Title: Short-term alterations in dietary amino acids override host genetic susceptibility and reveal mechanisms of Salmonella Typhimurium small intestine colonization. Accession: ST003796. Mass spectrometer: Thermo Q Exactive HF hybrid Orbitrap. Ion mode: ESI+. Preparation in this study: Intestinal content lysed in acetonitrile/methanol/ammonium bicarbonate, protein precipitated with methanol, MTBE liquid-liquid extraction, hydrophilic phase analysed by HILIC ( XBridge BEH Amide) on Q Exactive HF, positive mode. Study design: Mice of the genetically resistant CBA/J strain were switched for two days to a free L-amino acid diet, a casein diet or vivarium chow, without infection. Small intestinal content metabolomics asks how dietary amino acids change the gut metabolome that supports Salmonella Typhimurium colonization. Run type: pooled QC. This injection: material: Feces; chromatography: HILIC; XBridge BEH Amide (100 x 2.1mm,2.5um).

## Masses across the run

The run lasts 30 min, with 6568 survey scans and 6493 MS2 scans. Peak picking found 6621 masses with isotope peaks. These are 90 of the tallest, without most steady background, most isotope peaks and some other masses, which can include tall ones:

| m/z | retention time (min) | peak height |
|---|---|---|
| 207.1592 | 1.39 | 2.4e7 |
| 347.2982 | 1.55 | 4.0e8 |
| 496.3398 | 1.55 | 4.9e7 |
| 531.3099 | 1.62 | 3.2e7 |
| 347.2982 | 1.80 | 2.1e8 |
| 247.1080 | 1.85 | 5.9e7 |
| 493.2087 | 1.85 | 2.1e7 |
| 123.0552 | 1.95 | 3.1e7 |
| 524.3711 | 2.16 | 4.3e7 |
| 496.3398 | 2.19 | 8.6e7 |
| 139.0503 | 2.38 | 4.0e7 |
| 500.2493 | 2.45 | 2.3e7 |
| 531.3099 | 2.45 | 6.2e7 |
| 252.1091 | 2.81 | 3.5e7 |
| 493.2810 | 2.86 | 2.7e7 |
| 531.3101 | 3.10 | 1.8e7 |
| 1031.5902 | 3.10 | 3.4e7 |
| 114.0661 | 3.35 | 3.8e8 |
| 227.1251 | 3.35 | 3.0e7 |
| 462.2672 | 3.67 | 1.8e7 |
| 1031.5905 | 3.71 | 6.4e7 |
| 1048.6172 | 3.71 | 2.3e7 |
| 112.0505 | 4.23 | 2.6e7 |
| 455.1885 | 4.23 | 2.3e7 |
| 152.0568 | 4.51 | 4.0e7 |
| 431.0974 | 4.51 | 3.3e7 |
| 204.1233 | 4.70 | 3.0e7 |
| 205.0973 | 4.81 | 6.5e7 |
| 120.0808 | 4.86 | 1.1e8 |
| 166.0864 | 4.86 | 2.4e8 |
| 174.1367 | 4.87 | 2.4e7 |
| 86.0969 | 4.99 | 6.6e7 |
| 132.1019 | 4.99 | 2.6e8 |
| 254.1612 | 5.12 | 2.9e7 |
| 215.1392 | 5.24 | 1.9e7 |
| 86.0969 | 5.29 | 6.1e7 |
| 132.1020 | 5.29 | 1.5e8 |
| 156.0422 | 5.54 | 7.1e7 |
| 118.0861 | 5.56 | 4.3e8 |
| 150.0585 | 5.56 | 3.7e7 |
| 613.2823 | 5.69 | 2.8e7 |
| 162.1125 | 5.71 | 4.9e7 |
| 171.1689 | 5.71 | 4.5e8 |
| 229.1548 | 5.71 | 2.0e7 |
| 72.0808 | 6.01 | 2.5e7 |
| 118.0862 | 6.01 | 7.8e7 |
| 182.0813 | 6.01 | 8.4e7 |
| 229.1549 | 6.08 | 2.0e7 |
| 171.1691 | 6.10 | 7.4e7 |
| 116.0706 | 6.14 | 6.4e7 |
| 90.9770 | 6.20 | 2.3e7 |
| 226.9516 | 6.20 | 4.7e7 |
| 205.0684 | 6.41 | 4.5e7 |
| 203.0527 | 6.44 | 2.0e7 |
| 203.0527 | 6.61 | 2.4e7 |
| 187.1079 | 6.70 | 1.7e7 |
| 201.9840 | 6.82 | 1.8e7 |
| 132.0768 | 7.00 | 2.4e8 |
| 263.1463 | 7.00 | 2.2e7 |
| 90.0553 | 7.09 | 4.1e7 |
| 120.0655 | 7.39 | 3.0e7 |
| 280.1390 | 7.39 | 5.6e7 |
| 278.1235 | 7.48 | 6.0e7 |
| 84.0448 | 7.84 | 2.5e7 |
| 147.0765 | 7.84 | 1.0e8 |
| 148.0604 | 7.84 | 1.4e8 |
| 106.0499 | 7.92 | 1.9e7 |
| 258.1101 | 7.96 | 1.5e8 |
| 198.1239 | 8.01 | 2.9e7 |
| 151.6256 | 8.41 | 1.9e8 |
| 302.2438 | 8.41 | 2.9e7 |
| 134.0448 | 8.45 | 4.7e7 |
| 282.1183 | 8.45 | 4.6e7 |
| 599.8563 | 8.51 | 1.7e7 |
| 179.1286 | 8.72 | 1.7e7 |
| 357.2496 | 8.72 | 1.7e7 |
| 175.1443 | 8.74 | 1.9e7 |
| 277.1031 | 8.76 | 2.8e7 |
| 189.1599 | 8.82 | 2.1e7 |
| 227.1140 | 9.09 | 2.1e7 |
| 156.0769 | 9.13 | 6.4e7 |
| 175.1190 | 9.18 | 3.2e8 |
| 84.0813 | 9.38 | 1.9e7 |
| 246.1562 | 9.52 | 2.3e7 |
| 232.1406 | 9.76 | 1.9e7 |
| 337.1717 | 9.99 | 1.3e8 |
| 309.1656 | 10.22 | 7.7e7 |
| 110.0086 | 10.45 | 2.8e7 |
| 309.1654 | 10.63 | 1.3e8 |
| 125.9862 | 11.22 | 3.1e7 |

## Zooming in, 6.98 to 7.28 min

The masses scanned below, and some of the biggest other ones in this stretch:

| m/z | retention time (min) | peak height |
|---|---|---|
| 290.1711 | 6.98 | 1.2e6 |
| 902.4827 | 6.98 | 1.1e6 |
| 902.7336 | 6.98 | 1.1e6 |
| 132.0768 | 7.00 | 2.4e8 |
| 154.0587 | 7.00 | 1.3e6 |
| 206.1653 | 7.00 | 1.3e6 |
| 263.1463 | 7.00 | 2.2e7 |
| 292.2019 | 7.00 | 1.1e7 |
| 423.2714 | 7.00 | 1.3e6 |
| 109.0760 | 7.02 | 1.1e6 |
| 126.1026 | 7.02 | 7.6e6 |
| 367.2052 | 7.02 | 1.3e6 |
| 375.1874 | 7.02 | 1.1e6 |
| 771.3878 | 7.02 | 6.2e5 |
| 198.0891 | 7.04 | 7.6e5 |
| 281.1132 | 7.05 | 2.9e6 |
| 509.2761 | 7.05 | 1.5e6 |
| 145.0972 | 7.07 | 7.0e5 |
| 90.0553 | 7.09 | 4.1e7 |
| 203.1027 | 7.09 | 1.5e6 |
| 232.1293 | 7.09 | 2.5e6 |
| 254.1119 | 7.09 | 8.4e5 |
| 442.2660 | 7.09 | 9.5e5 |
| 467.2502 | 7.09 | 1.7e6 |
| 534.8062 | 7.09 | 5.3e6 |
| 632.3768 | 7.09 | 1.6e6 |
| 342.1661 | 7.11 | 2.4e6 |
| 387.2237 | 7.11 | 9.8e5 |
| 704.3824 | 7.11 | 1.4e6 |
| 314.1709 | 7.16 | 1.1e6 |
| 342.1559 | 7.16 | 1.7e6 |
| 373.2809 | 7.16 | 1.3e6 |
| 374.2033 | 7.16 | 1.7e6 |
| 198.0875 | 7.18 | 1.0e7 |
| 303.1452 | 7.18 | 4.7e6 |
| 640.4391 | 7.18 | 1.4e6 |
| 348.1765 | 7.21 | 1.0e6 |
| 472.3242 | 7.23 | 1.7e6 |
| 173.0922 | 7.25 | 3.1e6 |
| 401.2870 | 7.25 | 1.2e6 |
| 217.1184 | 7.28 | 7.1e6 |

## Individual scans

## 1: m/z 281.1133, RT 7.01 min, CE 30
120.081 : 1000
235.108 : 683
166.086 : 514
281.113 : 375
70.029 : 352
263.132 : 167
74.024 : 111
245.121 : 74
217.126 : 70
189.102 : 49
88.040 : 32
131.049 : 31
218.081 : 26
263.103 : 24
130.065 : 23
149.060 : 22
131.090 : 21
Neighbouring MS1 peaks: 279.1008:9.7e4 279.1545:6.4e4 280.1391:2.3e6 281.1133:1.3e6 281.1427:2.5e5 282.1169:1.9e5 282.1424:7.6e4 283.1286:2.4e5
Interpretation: Tentatively beta-aspartyl-phenylalanine, NC(CC(=O)NC(Cc1ccccc1)C(=O)O)C(=O)O (C13H16N2O5, [M+H]+).
Possible structures for C13H16N2O5 [M+H]+ (probability): 0.61 beta-aspartyl-phenylalanine, NC(CC(=O)NC(Cc1ccccc1)C(=O)O)C(=O)O; 0.05 Asp-Phe, NC(CC(=O)O)C(=O)NC(Cc1ccccc1)C(=O)O; 0.34 other
Peaks: m/z 70.029 C3H4NO+; m/z 74.024 C2H4NO2+; m/z 120.081 C8H10N+; m/z 166.086 C9H12NO2+; m/z 189.102 C11H13N2O+ (loss of C2H4O4); m/z 235.108 C12H15N2O3+ (loss of CH2O2); m/z 281.113 precursor

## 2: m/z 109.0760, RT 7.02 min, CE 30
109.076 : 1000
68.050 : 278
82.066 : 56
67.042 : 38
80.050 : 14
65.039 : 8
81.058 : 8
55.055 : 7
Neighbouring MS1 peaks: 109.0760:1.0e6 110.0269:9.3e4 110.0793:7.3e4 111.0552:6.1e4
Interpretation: Composition C6H9N2+; not identified further. Possibly formed in the source.
Peaks: m/z 68.050 C4H6N+ (loss of C2H3N); m/z 80.050 C5H6N+ (loss of CH3N); m/z 82.066 C5H8N+ (loss of HCN); m/z 109.076 precursor

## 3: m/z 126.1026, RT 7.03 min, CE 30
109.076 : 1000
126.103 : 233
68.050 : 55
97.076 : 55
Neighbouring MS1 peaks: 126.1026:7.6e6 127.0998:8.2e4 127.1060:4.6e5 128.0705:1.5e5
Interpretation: Likely formula C6H11N3 ([M+H]+, ion C6H12N3+). Class: Organonitrogen compounds.
Peaks: m/z 68.050 C4H6N+ (loss of C2H6N2); m/z 97.076 C5H9N2+ (loss of CH3N); m/z 109.076 C6H9N2+ (loss of NH3); m/z 126.103 precursor

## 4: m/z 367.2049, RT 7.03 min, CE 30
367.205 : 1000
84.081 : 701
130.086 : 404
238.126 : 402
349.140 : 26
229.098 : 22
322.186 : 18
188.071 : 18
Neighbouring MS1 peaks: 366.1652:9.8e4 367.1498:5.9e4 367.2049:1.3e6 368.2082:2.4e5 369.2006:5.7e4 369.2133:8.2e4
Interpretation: Ion formula probably C19H31N2O3S+.
Peaks: m/z 84.081 C5H10N+; m/z 130.086 C6H12NO2+; m/z 238.126 C13H20NOS+; m/z 367.205 precursor

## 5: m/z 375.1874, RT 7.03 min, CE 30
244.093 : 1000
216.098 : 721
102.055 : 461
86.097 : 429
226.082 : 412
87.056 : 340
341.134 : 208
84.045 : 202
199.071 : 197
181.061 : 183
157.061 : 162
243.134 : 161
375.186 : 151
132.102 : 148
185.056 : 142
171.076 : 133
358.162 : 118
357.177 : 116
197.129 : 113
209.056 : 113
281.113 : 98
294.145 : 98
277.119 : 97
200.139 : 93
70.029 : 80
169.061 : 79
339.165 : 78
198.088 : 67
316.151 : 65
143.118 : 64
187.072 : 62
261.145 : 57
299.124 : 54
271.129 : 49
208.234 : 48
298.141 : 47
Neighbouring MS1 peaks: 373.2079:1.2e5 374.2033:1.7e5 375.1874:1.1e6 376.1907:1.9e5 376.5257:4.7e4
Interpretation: [M+H]+ of C15H26N4O7; a weak lead is Asn-Glu-Ile, CCC(C)C(NC(=O)C(CCC(=O)O)NC(=O)C(N)CC(N)=O)C(=O)O or something close to it.
Possible structures for C15H26N4O7 [M+H]+ (probability): 0.34 Asn-Glu-Ile, CCC(C)C(NC(=O)C(CCC(=O)O)NC(=O)C(N)CC(N)=O)C(=O)O; 0.03 Asn-Glu-Leu, CC(C)CC(NC(=O)C(CCC(=O)O)NC(=O)C(N)CC(N)=O)C(=O)O; 0.63 other
Peaks: m/z 70.029 C3H4NO+; m/z 84.045 C4H6NO+; m/z 86.097 C5H12N+; m/z 87.056 C3H7N2O+; m/z 102.055 C4H8NO2+; m/z 132.102 C6H14NO2+; m/z 143.118 C7H15N2O+; m/z 157.061 C6H9N2O3+; m/z 169.061 C7H9N2O3+; m/z 171.076 C7H11N2O3+; m/z 181.061 C8H9N2O3+; m/z 185.056 C7H9N2O4+; m/z 187.072 C7H11N2O4+; m/z 197.129 C10H17N2O2+; m/z 198.088 C8H12N3O3+; m/z 199.071 C8H11N2O4+; m/z 200.139 C9H18N3O2+; m/z 216.098 C8H14N3O4+; m/z 226.082 C9H12N3O4+; m/z 243.134 C11H19N2O4+; m/z 244.093 C9H14N3O5+; m/z 261.145 C11H21N2O5+; m/z 271.129 C12H19N2O5+; m/z 277.119 C14H17N2O4+; m/z 281.113 C13H17N2O5+; m/z 294.145 C14H20N3O4+; m/z 299.124 C13H19N2O6+ (loss of C2H8N2O); m/z 316.151 C13H22N3O6+ (loss of C2H5NO); m/z 357.177 C15H25N4O6+ (loss of H2O); m/z 358.162 C15H24N3O7+ (loss of NH3); m/z 375.186 precursor

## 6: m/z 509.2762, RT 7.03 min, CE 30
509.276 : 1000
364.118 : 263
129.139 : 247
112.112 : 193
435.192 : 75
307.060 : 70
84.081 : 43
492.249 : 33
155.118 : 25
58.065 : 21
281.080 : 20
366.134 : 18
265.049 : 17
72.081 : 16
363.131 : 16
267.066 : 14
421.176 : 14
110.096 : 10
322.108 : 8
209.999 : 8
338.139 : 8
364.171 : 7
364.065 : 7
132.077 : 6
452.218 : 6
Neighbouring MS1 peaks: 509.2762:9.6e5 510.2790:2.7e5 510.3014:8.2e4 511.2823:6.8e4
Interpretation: Likely formula C28H36N4O5 ([M+H]+, ion C28H37N4O5+).
Peaks: m/z 58.065 C3H8N+; m/z 72.081 C4H10N+; m/z 84.081 C5H10N+; m/z 112.112 C7H14N+; m/z 129.139 C7H17N2+; m/z 155.118 C8H15N2O+; m/z 265.049 C16H9O4+; m/z 267.066 C16H11O4+; m/z 281.080 C17H13O4+; m/z 307.060 C18H11O5+; m/z 364.118 C21H18NO5+; m/z 366.134 C21H20NO5+; m/z 421.176 C24H25N2O5+ (loss of C4H12N2); m/z 435.192 C25H27N2O5+ (loss of C3H10N2); m/z 492.249 C28H34N3O5+ (loss of NH3); m/z 509.276 precursor

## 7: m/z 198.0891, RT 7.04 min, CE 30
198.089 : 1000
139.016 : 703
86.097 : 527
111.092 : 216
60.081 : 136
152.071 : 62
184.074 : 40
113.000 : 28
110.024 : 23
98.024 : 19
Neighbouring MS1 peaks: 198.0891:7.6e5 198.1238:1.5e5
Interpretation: Composition C6H17NO4P+; not identified further.
Peaks: m/z 60.081 C3H10N+; m/z 86.097 C5H12N+; m/z 139.016 C3H8O4P+ (loss of C3H9N); m/z 184.074 C5H15NO4P+ (loss of CH2); m/z 198.089 precursor

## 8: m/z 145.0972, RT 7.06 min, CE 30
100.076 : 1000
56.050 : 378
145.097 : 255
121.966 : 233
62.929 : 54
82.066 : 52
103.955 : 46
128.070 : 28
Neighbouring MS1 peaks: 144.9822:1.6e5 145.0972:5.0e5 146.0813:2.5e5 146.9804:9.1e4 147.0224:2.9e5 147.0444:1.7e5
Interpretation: Composition C6H13N2O2+; not identified further.
Peaks: m/z 56.050 C3H6N+ (loss of C3H7NO2); m/z 82.066 C5H8N+ (loss of CH5NO2); m/z 100.076 C5H10NO+ (loss of CH3NO); m/z 145.097 precursor

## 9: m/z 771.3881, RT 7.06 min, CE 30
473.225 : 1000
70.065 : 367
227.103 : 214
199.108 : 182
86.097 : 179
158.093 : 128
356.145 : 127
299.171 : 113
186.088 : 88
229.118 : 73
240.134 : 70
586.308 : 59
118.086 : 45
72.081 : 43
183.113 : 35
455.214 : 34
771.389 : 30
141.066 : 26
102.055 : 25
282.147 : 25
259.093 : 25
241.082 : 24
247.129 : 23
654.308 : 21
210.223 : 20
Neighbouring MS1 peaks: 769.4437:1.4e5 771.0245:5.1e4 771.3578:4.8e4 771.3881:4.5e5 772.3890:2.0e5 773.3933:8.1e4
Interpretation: Likely formula C33H54N8O13 ([M+H]+, ion C33H55N8O13+).
Peaks: m/z 70.065 C4H8N+; m/z 72.081 C4H10N+; m/z 86.097 C5H12N+; m/z 118.086 C5H12NO2+; m/z 158.093 C6H12N3O2+; m/z 186.088 C7H12N3O3+; m/z 199.108 C9H15N2O3+; m/z 227.103 C10H15N2O4+; m/z 229.118 C10H17N2O4+; m/z 240.134 C11H18N3O3+; m/z 299.171 C13H23N4O4+; m/z 356.145 C15H22N3O7+; m/z 771.389 precursor

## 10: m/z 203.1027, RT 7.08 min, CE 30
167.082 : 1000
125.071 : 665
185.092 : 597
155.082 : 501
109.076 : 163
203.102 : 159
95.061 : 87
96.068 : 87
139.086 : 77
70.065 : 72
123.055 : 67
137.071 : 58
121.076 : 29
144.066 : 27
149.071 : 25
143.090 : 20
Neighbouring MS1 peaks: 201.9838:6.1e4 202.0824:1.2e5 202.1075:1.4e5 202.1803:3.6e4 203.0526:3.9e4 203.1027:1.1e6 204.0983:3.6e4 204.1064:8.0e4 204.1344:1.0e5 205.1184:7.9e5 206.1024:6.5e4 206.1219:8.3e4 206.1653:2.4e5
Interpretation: Composition C8H15N2O4+; not identified further. Class: Azoles.
Peaks: m/z 70.065 C4H8N+; m/z 95.061 C5H7N2+; m/z 109.076 C6H9N2+ (loss of C2H6O4); m/z 123.055 C6H7N2O+; m/z 125.071 C6H9N2O+ (loss of C2H6O3); m/z 137.071 C7H9N2O+; m/z 139.086 C7H11N2O+ (loss of CH2O2 + H2O); m/z 155.082 C7H11N2O2+ (loss of CH4O2); m/z 167.082 C8H11N2O2+ (loss of 2 H2O); m/z 185.092 C8H13N2O3+ (loss of H2O); m/z 203.102 precursor

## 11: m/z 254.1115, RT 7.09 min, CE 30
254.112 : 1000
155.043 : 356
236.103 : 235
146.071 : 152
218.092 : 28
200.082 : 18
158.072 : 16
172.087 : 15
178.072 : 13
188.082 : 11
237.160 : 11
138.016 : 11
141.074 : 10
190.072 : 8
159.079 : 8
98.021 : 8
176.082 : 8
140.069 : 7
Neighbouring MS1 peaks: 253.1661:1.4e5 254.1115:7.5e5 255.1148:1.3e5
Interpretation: Likely formula C9H17N3O4 ([M+Na]+, ion C9H17N3NaO4+). Class: Carboxylic acids and derivatives. This ion alone may not settle the call.
Peaks: m/z 146.071 C8H8N3+; m/z 155.043 C4H8N2NaO3+ (loss of C5H9NO); m/z 158.072 C9H8N3+; m/z 254.112 precursor

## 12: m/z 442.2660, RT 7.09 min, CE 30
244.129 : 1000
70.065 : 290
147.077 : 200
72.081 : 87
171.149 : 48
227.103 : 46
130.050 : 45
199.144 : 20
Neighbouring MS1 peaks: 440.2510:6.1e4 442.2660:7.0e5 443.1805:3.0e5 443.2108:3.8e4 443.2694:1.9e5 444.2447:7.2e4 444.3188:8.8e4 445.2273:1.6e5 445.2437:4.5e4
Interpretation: Likely formula C20H35N5O6 ([M+H]+, ion C20H36N5O6+).
Possible structures for C20H35N5O6 [M+H]+ (probability): 0.17 CC(C)C(N)C(=O)NC(C(=O)N1CCCC1C(=O)NC(CCC(N)=O)C(=O)O)C(C)C (in silico); 0.03 CCC(C)C(NC(=O)C(C)(C)N)C(=O)N1CCCC1C(=O)NC(CCC(N)=O)C(=O)O (in silico); 0.80 other
Peaks: m/z 70.065 C4H8N+; m/z 72.081 C4H10N+; m/z 130.050 C5H8NO3+; m/z 147.077 C5H11N2O3+; m/z 171.149 C9H19N2O+; m/z 227.103 C10H15N2O4+; m/z 244.129 C10H18N3O4+

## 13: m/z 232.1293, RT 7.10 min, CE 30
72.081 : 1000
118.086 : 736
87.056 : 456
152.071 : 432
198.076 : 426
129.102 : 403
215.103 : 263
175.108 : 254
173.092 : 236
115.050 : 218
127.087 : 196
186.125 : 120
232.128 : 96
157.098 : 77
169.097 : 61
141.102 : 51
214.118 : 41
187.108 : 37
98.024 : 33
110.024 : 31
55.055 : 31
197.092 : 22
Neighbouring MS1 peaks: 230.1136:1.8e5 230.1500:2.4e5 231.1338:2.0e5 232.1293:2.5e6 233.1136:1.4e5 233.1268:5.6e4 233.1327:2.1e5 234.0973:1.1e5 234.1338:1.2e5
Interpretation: Appears at about the same time as scan 11, and together they fit one molecule, C9H17N3O4, as [M+Na]+ there and [M+H]+ here. [M+H]+ of C9H17N3O4; probably Asn-Val, CC(C)C(NC(=O)C(N)CC(N)=O)C(=O)O or a near isomer. Class: Carboxylic acids and derivatives.
Peaks: m/z 72.081 C4H10N+; m/z 87.056 C3H7N2O+; m/z 115.050 C4H7N2O2+; m/z 118.086 C5H12NO2+; m/z 127.087 C6H11N2O+; m/z 129.102 C6H13N2O+; m/z 141.102 C7H13N2O+ (loss of C2H5NO3); m/z 152.071 C8H10NO2+; m/z 157.098 C7H13N2O2+ (loss of C2H5NO2); m/z 169.097 C8H13N2O2+ (loss of CH5NO2); m/z 173.092 C7H13N2O3+ (loss of C2H5NO); m/z 175.108 C7H15N2O3+ (loss of C2H3NO); m/z 186.125 C8H16N3O2+ (loss of CH2O2); m/z 215.103 C9H15N2O4+ (loss of NH3); m/z 232.128 precursor

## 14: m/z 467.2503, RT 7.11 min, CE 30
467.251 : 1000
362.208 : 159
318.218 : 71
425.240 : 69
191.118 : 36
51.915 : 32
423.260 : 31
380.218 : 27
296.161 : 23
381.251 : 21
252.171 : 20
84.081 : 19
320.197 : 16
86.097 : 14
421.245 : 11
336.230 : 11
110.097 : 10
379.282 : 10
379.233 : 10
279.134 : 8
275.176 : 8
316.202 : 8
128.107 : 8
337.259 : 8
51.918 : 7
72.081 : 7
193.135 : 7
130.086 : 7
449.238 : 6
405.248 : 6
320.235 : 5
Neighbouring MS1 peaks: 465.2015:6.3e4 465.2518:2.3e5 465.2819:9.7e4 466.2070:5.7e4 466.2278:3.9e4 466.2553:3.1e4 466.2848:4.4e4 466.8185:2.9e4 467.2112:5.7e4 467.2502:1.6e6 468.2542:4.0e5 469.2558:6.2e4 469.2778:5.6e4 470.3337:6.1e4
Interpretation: Ion formula probably C22H35N4O7+.
Possible structures for C22H34N4O7 [M+H]+ (probability): 0.23 CC(=O)NC(CCCCN=c1ccn(CCCCC(NC(C)=O)C(=O)O)c(C)c1O)C(=O)O; 0.77 other
Peaks: m/z 72.081 C4H10N+; m/z 84.081 C5H10N+; m/z 86.097 C5H12N+; m/z 110.097 C7H12N+; m/z 128.107 C7H14NO+; m/z 130.086 C6H12NO2+; m/z 191.118 C11H15N2O+; m/z 193.135 C11H17N2O+; m/z 252.171 C13H22N3O2+; m/z 275.176 C16H23N2O2+; m/z 279.134 C14H19N2O4+; m/z 296.161 C14H22N3O4+; m/z 316.202 C18H26N3O2+; m/z 318.218 C18H28N3O2+; m/z 320.197 C17H26N3O3+; m/z 337.259 C18H33N4O2+; m/z 362.208 C19H28N3O4+; m/z 380.218 C19H30N3O5+ (loss of C3H5NO2); m/z 381.251 C19H33N4O4+ (loss of C3H2O3); m/z 421.245 C21H33N4O5+ (loss of CH2O2); m/z 423.260 C21H35N4O5+ (loss of CO2); m/z 425.240 C20H33N4O6+ (loss of C2H2O); m/z 467.251 precursor

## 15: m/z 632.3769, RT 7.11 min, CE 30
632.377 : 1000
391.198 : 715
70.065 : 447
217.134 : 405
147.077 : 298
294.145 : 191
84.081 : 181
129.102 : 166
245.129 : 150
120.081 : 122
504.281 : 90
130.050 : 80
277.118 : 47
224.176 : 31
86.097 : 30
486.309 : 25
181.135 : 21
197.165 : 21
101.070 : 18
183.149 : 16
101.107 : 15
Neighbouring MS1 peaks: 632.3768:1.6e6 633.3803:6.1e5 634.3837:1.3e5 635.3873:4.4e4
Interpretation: Likely formula C31H49N7O7 ([M+H]+, ion C31H50N7O7+). Class: Polypeptides.
Peaks: m/z 70.065 C4H8N+; m/z 84.081 C5H10N+; m/z 86.097 C5H12N+; m/z 120.081 C8H10N+; m/z 129.102 C6H13N2O+; m/z 130.050 C5H8NO3+; m/z 147.077 C5H11N2O3+; m/z 217.134 C13H17N2O+; m/z 224.176 C12H22N3O+; m/z 245.129 C14H17N2O2+; m/z 277.118 C14H17N2O4+; m/z 294.145 C14H20N3O4+; m/z 391.198 C19H27N4O5+; m/z 504.281 C25H38N5O6+; m/z 632.377 precursor

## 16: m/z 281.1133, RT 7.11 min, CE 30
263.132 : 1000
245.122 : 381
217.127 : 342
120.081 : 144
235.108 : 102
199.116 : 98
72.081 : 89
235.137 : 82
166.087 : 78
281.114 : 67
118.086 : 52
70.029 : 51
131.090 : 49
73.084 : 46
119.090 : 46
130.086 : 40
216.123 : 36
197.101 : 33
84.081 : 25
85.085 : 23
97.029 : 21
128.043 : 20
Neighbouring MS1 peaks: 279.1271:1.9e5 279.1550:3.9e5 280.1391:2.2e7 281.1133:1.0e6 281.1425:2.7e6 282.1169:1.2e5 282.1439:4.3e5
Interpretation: Composition C13H17N2O5+; not identified further. A better scan would help confirm this. Some main peaks are unassigned, so the spectrum may be mixed. The spectrum may be mixed.

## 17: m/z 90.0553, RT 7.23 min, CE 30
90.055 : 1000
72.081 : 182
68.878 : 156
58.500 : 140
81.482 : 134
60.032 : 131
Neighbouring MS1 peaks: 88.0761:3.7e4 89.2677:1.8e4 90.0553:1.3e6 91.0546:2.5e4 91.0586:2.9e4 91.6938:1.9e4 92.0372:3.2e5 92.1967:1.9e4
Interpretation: Composition C3H8NO2+; not identified further. Possibly formed in the source.

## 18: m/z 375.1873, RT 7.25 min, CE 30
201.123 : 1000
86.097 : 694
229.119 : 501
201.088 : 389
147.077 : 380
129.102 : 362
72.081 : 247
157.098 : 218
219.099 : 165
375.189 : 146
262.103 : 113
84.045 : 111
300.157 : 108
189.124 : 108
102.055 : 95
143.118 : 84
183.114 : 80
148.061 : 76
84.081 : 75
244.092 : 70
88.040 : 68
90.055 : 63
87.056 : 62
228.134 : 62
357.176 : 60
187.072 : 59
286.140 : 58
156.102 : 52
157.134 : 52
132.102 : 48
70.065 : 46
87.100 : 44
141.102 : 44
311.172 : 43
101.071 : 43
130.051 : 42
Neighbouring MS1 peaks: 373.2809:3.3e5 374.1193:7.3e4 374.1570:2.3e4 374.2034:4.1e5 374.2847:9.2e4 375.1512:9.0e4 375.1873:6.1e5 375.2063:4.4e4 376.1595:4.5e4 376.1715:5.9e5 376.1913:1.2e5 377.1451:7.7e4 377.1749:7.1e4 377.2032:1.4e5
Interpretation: Likely formula C15H26N4O7 ([M+H]+, ion C15H27N4O7+).
Peaks: m/z 70.065 C4H8N+; m/z 72.081 C4H10N+; m/z 84.045 C4H6NO+; m/z 84.081 C5H10N+; m/z 86.097 C5H12N+; m/z 87.056 C3H7N2O+; m/z 88.040 C3H6NO2+; m/z 90.055 C3H8NO2+; m/z 101.071 C4H9N2O+; m/z 102.055 C4H8NO2+; m/z 129.102 C6H13N2O+; m/z 130.051 C5H8NO3+; m/z 132.102 C6H14NO2+; m/z 141.102 C7H13N2O+; m/z 143.118 C7H15N2O+; m/z 147.077 C5H11N2O3+; m/z 148.061 C5H10NO4+; m/z 156.102 C8H14NO2+; m/z 157.098 C7H13N2O2+; m/z 157.134 C8H17N2O+; m/z 183.114 C9H15N2O2+; m/z 187.072 C7H11N2O4+; m/z 189.124 C8H17N2O3+; m/z 201.123 C9H17N2O3+; m/z 219.099 C8H15N2O5+; m/z 228.134 C10H18N3O3+; m/z 229.119 C10H17N2O4+; m/z 244.092 C9H14N3O5+; m/z 262.103 C9H16N3O6+; m/z 286.140 C12H20N3O5+ (loss of C3H7NO2); m/z 311.172 C14H23N4O4+ (loss of CH2O2 + H2O); m/z 357.176 C15H25N4O6+ (loss of H2O); m/z 375.189 precursor

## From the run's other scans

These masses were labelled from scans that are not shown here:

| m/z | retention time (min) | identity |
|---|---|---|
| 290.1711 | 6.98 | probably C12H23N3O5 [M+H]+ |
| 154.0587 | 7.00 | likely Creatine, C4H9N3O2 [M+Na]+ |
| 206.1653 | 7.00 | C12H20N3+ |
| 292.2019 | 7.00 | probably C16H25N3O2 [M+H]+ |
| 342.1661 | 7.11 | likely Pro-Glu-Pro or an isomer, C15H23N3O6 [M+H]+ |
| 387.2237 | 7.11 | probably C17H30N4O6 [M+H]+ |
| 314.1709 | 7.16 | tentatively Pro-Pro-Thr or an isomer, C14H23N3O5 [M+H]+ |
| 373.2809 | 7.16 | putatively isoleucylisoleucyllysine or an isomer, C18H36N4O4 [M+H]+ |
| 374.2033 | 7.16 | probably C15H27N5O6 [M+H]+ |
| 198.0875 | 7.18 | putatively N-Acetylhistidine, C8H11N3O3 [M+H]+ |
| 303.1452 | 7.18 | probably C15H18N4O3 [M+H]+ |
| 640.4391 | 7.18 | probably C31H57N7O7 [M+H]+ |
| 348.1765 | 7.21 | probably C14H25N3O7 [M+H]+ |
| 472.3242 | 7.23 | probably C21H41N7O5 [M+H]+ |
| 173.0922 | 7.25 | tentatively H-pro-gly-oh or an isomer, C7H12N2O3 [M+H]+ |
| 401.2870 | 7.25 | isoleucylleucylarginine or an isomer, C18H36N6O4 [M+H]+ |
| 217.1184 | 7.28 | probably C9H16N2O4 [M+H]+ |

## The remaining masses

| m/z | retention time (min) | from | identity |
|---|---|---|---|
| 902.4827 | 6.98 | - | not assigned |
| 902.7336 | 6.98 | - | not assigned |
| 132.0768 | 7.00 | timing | probably [M+H]+ of the molecule that gives 154.0587 (likely Creatine) |
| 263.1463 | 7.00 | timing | probably [2M+H]+ of the molecule that gives 154.0587 (likely Creatine) |
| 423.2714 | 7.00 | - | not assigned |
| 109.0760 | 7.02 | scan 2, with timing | probably [M+H-NH3]+ of the molecule that gives 126.1026 (C6H11N3) |
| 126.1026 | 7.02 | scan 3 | probably C6H11N3 [M+H]+ |
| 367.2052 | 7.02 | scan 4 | tentatively C19H31N2O3S+ |
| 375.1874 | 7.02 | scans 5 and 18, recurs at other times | tentatively Asn-Glu-Ile or an isomer, C15H26N4O7 [M+H]+ (perhaps background, or a peak's tail) |
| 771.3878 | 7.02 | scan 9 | probably C33H54N8O13 [M+H]+ |
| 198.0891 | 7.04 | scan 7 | C6H17NO4P+ |
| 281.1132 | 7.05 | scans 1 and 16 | tentatively beta-aspartyl-phenylalanine, C13H16N2O5 [M+H]+ |
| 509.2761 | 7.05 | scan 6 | probably C28H36N4O5 [M+H]+ |
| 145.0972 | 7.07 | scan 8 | C6H13N2O2+ |
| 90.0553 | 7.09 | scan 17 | probably C3H8NO2+ |
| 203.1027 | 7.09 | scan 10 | C8H15N2O4+ |
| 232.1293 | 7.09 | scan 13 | likely Asn-Val or an isomer, C9H17N3O4 [M+H]+ |
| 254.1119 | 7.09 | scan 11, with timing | probably [M+Na]+ of the molecule that gives 232.1293 (likely Asn-Val or an isomer) |
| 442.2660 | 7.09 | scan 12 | probably C20H35N5O6 [M+H]+ |
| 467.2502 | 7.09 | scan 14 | tentatively C22H35N4O7+ |
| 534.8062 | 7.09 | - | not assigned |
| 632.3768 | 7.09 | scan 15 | probably C31H49N7O7 [M+H]+ |
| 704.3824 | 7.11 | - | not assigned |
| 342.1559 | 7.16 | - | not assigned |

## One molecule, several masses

- At 7.00 min, 3 masses probably come from one molecule, likely Creatine (C4H9N3O2): 154.0587 [M+Na]+, 132.0768 [M+H]+ and 263.1463 [2M+H]+.
- At 7.02 min, 2 masses probably come from one molecule, C6H11N3: 126.1026 [M+H]+ and 109.0760 [M+H-NH3]+.
- At 7.09 min, 2 masses probably come from one molecule, likely Asn-Val or an isomer (C9H17N3O4): 232.1293 [M+H]+ and 254.1119 [M+Na]+.